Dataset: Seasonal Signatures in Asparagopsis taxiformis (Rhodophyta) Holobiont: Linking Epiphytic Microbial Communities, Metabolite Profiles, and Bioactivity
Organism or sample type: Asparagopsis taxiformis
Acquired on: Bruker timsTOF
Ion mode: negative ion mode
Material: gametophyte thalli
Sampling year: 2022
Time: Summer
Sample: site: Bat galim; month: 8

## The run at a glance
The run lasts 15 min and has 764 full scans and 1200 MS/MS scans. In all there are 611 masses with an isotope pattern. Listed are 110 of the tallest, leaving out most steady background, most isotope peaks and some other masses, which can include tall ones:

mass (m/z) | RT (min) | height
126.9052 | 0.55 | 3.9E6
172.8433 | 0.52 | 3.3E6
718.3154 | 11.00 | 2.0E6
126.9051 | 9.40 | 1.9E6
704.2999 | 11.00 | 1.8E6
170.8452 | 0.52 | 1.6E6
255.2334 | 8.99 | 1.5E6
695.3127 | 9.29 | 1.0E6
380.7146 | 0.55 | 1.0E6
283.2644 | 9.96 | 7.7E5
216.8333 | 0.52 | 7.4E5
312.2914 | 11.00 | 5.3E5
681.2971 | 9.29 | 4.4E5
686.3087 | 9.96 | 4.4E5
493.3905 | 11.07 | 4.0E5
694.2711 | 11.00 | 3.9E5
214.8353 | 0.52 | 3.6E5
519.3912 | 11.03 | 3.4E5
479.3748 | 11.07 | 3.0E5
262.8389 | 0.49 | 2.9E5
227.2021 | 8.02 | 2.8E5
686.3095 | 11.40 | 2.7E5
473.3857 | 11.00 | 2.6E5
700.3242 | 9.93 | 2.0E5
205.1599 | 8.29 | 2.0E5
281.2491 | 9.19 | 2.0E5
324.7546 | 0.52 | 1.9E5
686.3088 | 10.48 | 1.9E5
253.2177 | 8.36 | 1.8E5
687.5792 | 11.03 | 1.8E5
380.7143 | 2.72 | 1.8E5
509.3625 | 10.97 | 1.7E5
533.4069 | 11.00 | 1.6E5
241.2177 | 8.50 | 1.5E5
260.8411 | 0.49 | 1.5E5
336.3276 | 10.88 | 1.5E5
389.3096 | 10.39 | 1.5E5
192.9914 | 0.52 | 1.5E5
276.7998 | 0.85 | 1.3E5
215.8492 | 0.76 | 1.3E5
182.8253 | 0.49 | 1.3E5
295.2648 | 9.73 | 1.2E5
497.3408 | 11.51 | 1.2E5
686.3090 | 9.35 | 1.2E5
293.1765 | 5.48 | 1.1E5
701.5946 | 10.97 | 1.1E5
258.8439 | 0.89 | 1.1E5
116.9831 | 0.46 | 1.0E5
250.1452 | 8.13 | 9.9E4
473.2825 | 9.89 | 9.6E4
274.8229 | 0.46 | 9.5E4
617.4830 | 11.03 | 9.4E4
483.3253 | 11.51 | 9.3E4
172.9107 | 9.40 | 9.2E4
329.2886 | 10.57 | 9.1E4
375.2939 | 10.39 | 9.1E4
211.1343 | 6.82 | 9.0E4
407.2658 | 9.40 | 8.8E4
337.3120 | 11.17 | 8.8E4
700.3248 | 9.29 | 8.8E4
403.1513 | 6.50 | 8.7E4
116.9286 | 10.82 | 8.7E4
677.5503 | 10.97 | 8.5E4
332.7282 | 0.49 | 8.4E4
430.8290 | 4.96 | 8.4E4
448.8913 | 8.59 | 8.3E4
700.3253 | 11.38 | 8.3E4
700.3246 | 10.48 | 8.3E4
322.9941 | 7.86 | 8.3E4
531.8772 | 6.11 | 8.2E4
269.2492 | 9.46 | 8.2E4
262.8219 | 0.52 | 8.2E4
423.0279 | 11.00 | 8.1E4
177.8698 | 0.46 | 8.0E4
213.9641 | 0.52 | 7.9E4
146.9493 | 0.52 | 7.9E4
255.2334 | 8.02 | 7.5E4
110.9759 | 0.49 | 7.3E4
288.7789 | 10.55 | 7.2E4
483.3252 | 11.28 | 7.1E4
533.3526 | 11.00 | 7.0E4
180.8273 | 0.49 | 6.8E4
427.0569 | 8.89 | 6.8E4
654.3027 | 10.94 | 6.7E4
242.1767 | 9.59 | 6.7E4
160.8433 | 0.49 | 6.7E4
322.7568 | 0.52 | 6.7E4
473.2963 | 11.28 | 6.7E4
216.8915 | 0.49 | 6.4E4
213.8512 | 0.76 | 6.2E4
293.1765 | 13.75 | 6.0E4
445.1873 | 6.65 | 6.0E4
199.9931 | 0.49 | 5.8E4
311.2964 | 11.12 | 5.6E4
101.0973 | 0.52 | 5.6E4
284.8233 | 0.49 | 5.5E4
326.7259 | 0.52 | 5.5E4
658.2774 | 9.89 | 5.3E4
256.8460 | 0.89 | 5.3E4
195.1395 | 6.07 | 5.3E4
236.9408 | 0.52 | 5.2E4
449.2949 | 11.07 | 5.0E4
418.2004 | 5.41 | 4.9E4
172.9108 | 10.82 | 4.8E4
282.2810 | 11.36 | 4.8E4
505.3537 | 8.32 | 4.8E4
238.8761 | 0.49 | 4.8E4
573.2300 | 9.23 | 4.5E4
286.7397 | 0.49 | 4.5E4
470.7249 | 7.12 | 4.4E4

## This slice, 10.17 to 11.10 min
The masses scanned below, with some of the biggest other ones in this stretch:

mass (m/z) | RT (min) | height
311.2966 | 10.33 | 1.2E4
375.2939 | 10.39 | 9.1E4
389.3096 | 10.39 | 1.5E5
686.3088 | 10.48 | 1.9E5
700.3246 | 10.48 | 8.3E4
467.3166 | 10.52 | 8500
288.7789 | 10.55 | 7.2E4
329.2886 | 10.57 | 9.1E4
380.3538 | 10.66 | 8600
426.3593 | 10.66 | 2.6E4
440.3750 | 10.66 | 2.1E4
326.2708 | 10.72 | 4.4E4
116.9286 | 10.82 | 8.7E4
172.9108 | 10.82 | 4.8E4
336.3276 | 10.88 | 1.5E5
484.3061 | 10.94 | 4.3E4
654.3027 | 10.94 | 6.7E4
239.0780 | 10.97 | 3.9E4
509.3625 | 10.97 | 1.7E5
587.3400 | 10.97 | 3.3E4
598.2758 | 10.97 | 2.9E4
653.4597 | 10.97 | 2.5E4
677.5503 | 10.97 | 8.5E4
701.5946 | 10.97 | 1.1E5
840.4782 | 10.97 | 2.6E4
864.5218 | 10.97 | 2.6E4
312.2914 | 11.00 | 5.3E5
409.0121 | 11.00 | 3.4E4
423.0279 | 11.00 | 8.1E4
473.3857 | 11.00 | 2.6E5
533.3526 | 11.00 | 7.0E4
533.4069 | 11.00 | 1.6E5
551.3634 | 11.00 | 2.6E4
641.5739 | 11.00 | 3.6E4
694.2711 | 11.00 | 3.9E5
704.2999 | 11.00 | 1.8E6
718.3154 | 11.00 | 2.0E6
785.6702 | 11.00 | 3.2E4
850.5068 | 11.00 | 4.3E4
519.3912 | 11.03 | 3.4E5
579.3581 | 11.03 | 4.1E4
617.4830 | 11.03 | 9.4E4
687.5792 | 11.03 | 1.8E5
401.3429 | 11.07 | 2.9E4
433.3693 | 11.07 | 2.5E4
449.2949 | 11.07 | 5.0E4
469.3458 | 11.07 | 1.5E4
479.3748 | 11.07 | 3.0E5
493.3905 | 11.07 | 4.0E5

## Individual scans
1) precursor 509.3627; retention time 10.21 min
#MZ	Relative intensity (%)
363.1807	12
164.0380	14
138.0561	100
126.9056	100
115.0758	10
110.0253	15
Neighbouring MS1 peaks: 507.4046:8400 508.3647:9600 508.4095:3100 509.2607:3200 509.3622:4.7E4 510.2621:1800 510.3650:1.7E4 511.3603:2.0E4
No annotation.

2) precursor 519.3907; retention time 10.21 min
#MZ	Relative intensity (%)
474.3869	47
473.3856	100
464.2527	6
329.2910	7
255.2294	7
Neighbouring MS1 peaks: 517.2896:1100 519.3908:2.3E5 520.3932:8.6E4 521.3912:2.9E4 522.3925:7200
The ion is C28H55O8-. A better scan would help confirm this. (p = 0.96).
Peaks:
- 473.3856 = C27H53O6- (CH2O2 lost)

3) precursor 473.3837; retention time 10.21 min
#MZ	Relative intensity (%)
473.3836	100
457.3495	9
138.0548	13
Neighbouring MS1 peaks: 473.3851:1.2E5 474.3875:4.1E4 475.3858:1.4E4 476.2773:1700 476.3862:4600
Appears at about the same time as scan 2, and together they fit one molecule, C27H54O6, as [M+HCOO]- there and [M-H]- here. That would make the ion C27H53O6-.

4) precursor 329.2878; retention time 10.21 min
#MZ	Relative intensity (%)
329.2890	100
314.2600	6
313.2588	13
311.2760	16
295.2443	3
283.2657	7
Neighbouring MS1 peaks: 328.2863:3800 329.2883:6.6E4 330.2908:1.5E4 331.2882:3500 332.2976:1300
Tentative composition C20H41OS-. A better scan would help confirm this.

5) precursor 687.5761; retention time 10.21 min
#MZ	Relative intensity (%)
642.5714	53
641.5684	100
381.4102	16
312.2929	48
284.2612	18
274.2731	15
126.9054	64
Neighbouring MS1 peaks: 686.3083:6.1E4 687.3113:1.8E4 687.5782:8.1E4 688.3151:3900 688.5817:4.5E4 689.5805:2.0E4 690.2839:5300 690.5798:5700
Tentative composition C40H79O8-. A better scan would help confirm this. Some main peaks are unassigned, so the spectrum may be mixed.

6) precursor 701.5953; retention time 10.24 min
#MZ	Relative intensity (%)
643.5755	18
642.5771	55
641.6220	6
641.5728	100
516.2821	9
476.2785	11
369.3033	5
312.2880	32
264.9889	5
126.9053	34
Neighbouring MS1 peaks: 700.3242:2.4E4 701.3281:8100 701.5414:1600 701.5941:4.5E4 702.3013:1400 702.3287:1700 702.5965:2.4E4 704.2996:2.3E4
Tentative composition C41H81O8-. This ion alone may not settle the call.

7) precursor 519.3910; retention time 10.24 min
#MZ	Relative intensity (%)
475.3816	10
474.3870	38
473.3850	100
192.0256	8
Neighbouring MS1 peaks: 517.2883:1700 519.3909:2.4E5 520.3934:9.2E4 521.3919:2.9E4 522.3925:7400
The ion is C28H55O8-. A better scan would help confirm this. (p = 0.96).
Peaks:
- 473.3850 = C27H53O6- (CH2O2 lost)

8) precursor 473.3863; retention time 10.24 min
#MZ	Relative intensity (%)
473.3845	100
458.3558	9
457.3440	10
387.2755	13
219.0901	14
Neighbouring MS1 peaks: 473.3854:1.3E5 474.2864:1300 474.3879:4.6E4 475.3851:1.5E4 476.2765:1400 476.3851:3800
Elutes with scan 2, and the two masses fit one molecule, C27H54O6, as [M+HCOO]- there and [M-H]- here. The ion is then C27H53O6-.

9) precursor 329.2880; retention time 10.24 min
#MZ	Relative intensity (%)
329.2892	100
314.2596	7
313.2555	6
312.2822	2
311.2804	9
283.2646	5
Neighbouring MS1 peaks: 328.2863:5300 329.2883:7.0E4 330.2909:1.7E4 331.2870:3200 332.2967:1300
Tentative composition C20H41OS-. A better scan would help confirm this.

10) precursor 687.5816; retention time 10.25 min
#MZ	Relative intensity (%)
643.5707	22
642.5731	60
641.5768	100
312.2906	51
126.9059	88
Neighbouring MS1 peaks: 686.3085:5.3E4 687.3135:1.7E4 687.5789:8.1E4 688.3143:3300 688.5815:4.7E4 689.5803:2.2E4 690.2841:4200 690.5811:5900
Elutes with scan 6, and the two masses fit one molecule, C39H78O6, as [M+CH3COO]- there and [M+HCOO]- here. The ion is then C40H79O8-.

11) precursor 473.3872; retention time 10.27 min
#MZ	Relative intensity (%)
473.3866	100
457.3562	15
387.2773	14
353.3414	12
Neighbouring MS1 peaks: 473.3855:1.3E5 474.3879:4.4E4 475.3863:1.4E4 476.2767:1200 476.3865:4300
Elutes with scan 2, and the two masses fit one molecule, C27H54O6, as [M+HCOO]- there and [M-H]- here. That would make the ion C27H53O6-.

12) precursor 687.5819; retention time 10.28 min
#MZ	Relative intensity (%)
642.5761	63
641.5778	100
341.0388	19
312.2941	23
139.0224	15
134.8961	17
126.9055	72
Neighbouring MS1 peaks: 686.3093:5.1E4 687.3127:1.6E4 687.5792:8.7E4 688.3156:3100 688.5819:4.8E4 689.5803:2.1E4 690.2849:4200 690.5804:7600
Comes out with scan 6, and the two masses fit one molecule, C39H78O6, as [M+CH3COO]- there and [M+HCOO]- here. The ion is then C40H79O8-.

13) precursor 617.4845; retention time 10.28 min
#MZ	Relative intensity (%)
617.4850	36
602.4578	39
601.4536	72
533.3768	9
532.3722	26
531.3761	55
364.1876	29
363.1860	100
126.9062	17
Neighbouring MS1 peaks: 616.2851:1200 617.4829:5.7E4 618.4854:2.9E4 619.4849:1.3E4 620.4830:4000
Tentative formulas, best first: C44H61N2- 0.10.

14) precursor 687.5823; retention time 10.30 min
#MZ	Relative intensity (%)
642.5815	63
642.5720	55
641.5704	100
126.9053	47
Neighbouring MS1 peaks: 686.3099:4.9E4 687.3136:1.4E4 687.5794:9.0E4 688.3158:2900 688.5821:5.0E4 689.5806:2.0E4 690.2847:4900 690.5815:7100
Comes out with scan 6, and the two masses fit one molecule, C39H78O6, as [M+CH3COO]- there and [M+HCOO]- here. From this scan alone: Reads as inorganic or metal-containing ion. A better scan would help confirm this. (p = 0.78)

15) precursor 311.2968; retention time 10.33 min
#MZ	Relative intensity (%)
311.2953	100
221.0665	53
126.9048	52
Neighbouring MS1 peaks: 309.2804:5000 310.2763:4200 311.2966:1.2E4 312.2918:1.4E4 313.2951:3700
The ion is C20H39O2-. A better scan would help confirm this.

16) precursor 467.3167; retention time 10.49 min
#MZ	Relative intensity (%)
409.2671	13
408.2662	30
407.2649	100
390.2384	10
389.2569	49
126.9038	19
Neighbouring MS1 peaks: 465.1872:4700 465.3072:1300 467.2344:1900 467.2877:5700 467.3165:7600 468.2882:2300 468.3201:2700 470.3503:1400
Tentative composition C30H43O4-. Some main peaks are unassigned, so the spectrum may be mixed.

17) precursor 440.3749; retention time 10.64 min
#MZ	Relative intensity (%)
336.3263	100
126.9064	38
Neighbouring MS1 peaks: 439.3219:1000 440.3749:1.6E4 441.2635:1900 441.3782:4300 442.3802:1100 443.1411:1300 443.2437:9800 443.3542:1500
The ion is C26H50NO4-. A better scan would help confirm this. (p = 0.92).
Peaks:
- 336.3263 = C22H42NO-

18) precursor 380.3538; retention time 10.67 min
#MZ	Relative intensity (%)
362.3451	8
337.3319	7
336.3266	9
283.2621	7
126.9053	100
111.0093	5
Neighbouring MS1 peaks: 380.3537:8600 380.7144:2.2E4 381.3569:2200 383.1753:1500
Comes out with scan 17, and together they fit one molecule, C24H47NO2, as [M+CH3COO]- there and [M-H]- here. So this ion is probably C24H46NO2-.

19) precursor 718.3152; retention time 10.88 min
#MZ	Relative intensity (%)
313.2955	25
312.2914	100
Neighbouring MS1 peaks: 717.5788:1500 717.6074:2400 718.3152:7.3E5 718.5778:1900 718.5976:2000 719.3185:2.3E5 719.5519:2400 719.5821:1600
Formula only (level 4): C37H43F2N7O6, [M-H]-.

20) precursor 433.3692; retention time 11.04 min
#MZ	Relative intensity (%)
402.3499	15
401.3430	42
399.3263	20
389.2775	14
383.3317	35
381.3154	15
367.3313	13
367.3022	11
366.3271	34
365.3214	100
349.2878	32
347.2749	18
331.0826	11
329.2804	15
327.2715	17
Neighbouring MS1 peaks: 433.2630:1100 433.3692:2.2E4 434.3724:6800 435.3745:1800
Tentative composition C28H49O3-. (p = 0.88).
Peaks:
- 365.3214 = C27H41-
- 367.3022 = C26H39O-
- 381.3154 = C27H41O-
- 383.3317 = C27H43O-
- 399.3263 = C27H43O2-
- 401.3430 = C27H45O2- (CH4O lost)
- 402.3499 = C27H46O2-•

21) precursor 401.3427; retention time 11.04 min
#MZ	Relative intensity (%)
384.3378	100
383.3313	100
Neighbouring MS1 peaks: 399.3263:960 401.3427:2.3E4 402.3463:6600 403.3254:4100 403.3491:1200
Comes out with scan 20, whose fragments include this mass, so it may be a piece broken off in the ion source. From this scan alone: Tentative composition C27H45O2-. Possibly formed in the source. (p = 0.89).
Peaks:
- 383.3313 = C27H43O- (H2O lost)

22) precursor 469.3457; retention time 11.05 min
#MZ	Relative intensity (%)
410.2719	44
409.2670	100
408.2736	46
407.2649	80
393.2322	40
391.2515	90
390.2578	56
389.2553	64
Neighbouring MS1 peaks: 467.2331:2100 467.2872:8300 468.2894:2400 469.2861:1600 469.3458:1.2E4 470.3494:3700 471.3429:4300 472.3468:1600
Elutes with scan 20, and together they fit one molecule, C28H50O3, as [M-H]- there and [M+Cl]- here. The ion is then C28H50ClO3-.

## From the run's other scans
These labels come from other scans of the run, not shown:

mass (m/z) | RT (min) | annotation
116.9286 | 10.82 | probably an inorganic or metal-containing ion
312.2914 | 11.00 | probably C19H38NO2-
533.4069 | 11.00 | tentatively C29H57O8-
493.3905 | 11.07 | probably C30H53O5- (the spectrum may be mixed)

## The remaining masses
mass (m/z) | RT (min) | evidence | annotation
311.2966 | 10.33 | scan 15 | probably C20H39O2-
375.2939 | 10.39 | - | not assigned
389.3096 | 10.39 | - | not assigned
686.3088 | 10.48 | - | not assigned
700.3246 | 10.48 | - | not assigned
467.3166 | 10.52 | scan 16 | tentatively C30H43O4- (the spectrum may be mixed)
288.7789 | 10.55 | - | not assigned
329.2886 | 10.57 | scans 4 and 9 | tentatively C20H41OS-
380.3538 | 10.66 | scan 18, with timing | probably [M-H]- of the molecule that gives 440.3750 (C24H47NO2)
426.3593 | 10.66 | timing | probably [M+HCOO]- of the molecule that gives 440.3750 (C24H47NO2)
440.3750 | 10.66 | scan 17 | probably C26H50NO4-, which with 380.3538 and 426.3593 fits [M+CH3COO]- of C24H47NO2
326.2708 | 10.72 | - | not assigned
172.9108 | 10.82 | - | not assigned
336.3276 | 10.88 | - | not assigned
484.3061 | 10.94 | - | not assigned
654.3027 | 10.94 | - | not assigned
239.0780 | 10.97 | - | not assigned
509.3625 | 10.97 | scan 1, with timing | probably [M+Cl]- of the molecule that gives 519.3912 (C27H54O6)
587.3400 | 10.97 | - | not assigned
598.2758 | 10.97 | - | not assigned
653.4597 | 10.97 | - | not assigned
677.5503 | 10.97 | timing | probably [M+Cl]- of the molecule that gives 687.5792 (tentatively C39H78O6)
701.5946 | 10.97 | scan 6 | tentatively C41H81O8-
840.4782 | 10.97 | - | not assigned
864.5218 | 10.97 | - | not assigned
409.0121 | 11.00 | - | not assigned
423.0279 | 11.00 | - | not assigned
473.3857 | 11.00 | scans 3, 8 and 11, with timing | probably [M-H]- of the molecule that gives 519.3912 (C27H54O6)
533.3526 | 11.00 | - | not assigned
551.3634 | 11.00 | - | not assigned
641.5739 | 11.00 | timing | probably [M-H]- of the molecule that gives 687.5792 (tentatively C39H78O6)
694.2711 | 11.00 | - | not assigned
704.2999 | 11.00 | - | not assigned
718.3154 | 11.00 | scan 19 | probably C37H43F2N7O6 [M-H]-
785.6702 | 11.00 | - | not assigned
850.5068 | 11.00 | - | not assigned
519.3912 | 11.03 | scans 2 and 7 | probably C28H55O8-, which with 473.3857 and 509.3625 fits [M+HCOO]- of C27H54O6
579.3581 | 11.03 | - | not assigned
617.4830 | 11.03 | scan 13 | not assigned
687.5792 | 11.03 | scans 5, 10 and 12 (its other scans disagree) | tentatively C40H79O8- (the spectrum may be mixed), which with 641.5739 and 677.5503 fits [M+HCOO]- of C39H78O6
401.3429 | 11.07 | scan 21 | tentatively C27H45O2-
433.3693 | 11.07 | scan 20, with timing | probably [M-H]- of the molecule that gives 469.3458 (tentatively C28H50O3)
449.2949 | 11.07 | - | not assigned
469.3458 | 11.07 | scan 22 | tentatively C28H50ClO3- (the spectrum may be mixed), which with 433.3693 and 479.3748 fits [M+Cl]- of C28H50O3
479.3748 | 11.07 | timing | probably [M+HCOO]- of the molecule that gives 469.3458 (tentatively C28H50O3)

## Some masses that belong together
- At 10.66 min, 3 masses probably come from one molecule, C24H47NO2: 440.3750 [M+CH3COO]-, 380.3538 [M-H]- and 426.3593 [M+HCOO]-.
- At 11.03 min, 3 masses probably come from one molecule, C27H54O6: 519.3912 [M+HCOO]-, 473.3857 [M-H]- and 509.3625 [M+Cl]-.
- At 11.03 min, 3 masses probably come from one molecule, C39H78O6: 687.5792 [M+HCOO]-, 641.5739 [M-H]- and 677.5503 [M+Cl]-.
- At 11.07 min, 3 masses probably come from one molecule, C28H50O3: 469.3458 [M+Cl]-, 433.3693 [M-H]- and 479.3748 [M+HCOO]-.